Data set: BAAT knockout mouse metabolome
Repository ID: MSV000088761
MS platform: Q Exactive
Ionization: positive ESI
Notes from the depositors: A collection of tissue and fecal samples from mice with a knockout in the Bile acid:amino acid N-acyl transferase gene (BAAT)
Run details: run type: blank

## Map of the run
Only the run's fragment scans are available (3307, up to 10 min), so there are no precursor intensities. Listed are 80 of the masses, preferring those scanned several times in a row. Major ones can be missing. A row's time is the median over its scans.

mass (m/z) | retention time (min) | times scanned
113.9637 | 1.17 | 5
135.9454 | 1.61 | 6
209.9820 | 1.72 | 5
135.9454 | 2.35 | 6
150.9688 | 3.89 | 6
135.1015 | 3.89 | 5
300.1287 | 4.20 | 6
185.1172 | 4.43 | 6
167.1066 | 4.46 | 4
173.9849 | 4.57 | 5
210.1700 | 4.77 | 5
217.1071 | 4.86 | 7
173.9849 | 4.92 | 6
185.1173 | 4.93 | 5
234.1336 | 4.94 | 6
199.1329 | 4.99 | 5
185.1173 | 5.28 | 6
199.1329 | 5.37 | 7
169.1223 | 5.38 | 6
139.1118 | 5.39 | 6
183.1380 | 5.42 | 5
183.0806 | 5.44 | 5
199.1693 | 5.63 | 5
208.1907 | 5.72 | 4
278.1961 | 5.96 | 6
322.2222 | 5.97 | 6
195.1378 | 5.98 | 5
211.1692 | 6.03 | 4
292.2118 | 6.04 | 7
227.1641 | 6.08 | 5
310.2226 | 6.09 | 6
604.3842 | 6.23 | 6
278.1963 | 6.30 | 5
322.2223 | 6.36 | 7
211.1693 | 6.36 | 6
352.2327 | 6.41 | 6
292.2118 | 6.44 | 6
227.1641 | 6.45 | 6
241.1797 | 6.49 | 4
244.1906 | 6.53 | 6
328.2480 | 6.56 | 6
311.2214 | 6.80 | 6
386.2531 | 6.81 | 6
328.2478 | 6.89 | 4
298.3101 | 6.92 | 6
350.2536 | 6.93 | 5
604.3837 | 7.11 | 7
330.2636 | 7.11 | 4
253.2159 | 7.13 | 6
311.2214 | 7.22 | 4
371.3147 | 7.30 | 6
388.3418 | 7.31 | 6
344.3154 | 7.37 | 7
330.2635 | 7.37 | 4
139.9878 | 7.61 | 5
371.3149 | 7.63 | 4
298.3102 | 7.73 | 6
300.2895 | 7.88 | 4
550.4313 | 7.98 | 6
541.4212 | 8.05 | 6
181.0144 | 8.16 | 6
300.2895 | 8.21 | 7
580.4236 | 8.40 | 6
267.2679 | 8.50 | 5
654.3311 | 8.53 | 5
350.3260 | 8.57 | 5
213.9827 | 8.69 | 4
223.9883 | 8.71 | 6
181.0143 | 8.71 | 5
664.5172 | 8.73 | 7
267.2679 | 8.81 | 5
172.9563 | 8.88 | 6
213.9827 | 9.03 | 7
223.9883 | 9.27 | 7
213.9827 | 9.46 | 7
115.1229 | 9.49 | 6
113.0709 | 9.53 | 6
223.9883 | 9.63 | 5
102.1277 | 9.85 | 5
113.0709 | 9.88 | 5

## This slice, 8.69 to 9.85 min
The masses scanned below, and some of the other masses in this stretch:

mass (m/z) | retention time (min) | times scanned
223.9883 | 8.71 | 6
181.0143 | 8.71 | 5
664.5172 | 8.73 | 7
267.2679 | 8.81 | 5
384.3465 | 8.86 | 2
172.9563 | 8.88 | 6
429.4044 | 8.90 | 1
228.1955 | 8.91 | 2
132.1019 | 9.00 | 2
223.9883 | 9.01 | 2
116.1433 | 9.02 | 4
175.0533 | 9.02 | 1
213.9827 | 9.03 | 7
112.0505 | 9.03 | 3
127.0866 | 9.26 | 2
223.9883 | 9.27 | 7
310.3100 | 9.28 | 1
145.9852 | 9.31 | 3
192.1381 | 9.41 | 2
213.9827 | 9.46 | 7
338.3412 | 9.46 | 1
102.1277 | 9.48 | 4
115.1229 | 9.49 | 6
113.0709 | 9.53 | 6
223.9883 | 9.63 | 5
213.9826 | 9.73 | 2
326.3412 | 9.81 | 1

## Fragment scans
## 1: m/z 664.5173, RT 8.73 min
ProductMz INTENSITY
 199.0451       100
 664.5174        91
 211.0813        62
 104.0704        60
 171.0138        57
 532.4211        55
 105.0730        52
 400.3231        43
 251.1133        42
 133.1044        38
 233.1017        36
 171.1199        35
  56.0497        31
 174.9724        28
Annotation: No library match. No formula scored well. By mass alone: 104.0704 C4H10NO2+, 56.0497 C3H6N+.

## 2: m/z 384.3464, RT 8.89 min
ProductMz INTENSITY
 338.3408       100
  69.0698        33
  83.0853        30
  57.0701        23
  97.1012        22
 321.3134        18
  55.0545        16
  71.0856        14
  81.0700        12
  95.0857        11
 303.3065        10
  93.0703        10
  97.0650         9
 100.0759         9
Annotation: C23H46NO3+; most likely C23H45NO3 as [M+H]+. No structure assigned. Likely class: Fatty Acyls.
Peak formulas, by exact mass:
- 338.3408 C22H44NO+ (loss of CH2O2)
- 100.0759 C5H10NO+
- 97.1012 C7H13+
- 97.0650 C6H9O+
- 95.0857 C7H11+
- 93.0703 C7H9+
- 83.0853 C6H11+
- 81.0700 C6H9+
- 71.0856 C5H11+
- 69.0698 C5H9+
- 57.0701 C4H9+
- 55.0545 C4H7+

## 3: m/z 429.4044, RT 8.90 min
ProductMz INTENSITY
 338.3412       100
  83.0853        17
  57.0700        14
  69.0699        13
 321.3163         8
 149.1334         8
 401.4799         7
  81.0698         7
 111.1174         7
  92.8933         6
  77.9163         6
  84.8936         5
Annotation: Ion formula C25H53N2O3+; adduct and structure open.
Peak formulas, by exact mass:
- 338.3412 C22H44NO+ (loss of C3H9NO2)
- 321.3163 C22H41O+
- 111.1174 C8H15+
- 83.0853 C6H11+
- 81.0698 C6H9+
- 69.0699 C5H9+
- 57.0700 C4H9+

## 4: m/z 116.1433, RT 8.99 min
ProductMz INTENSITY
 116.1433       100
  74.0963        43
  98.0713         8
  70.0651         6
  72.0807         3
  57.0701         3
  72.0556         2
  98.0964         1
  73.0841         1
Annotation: C7H18N+; most likely C7H17N as [M+H]+. No structure assigned.
Chance of each structure for C7H17N [M+H]+:
- N,N-diethylpropan-2-amine, CCN(CC)C(C)C: 0.10
- CCCN(CC)CC: 0.06
- not listed: 0.84
Peak formulas, by exact mass:
- 116.1433 C7H18N+ precursor
- 74.0963 C4H12N+ (loss of C3H6)
- 72.0807 C4H10N+ (loss of C3H8)
- 57.0701 C4H9+ (loss of C3H9N)

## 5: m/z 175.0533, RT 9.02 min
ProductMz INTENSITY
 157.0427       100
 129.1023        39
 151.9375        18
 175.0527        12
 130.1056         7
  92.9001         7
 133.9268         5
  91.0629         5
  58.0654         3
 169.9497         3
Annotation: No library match. No formula scored well. Neutral losses: H2O to 157.0427.

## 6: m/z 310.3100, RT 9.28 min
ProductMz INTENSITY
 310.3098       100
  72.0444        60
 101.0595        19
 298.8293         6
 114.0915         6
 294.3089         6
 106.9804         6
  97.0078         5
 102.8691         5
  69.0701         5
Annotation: Tentative composition C20H40NO+.
Peak formulas, by exact mass:
- 310.3098 C20H40NO+ precursor
- 114.0915 C6H12NO+
- 72.0444 C3H6NO+
- 69.0701 C5H9+

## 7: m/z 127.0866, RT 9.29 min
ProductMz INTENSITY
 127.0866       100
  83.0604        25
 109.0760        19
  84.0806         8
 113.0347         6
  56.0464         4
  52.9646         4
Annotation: C6H11N2O+; most likely C6H10N2O as [M+H]+. No structure assigned. Likely class: Azoles.
Chance of each structure:
- 2-(3-methylimidazol-3-ium-1-yl)ethanol, C[n+]1ccn(CCO)c1 as [M]+: 0.13
- 2-(4-methylpyrazol-1-yl)ethanol, Cc1cnn(CCO)c1 as [M+H]+: 0.11
- 2-(5-methylpyrazol-1-yl)ethanol, Cc1ccnn1CCO as [M+H]+: 0.07
- not listed: 0.69
Peak formulas, by exact mass:
- 127.0866 C6H11N2O+ precursor
- 109.0760 C6H9N2+ (loss of H2O)
- 84.0806 C5H10N+ (loss of HNCO)
- 83.0604 C4H7N2+ (loss of C2H4O)

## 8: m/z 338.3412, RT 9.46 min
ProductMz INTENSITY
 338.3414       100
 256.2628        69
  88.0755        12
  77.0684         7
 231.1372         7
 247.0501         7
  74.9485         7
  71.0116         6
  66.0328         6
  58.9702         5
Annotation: Tentative composition C22H44NO+.
Chance of each structure for C22H43NO [M+H]+:
- N-cyclohexylhexadecanamide, CCCCCCCCCCCCCCCC(=O)NC1CCCCC1: 0.34
- not listed: 0.66
Peak formulas, by exact mass:
- 338.3414 C22H44NO+ precursor
- 256.2628 C16H34NO+ (loss of C6H10)
- 88.0755 C4H10NO+
- 66.0328 C4H4N+

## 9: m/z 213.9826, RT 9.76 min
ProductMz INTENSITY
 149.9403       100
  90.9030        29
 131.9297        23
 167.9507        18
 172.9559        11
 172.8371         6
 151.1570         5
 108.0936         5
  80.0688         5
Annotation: Reads as inorganic or metal-containing ion.

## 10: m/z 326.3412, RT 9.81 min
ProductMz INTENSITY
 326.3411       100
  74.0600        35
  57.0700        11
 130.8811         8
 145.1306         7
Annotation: Tentative composition C21H44NO+.
Peak formulas, by exact mass:
- 326.3411 C21H44NO+ precursor
- 74.0600 C3H8NO+
- 57.0700 C4H9+

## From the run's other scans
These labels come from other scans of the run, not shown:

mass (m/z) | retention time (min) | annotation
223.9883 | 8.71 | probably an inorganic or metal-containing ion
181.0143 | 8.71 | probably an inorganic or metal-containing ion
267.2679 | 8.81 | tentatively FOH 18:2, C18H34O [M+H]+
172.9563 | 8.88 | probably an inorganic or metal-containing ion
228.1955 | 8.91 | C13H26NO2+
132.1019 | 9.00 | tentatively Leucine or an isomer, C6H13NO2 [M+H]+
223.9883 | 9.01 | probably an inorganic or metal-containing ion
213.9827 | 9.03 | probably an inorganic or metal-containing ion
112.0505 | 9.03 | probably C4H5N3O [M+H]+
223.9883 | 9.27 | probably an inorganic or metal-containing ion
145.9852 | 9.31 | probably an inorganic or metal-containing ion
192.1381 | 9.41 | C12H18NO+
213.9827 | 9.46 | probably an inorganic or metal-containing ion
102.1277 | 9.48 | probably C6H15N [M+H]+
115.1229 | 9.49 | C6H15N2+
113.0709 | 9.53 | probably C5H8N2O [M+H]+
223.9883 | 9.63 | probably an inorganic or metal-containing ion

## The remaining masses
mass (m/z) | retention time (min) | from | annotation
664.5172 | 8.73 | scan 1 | unknown
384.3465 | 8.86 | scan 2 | probably C23H45NO3 [M+H]+
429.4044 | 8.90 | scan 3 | C25H53N2O3+
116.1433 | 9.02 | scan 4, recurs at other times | probably C7H17N [M+H]+ (perhaps background, or a peak's tail)
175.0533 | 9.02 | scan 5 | unknown
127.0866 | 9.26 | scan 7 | probably C6H10N2O [M+H]+
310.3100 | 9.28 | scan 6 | tentatively C20H40NO+
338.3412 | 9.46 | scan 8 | tentatively C22H44NO+
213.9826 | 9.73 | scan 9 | probably an inorganic or metal-containing ion
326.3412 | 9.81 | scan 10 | tentatively C21H44NO+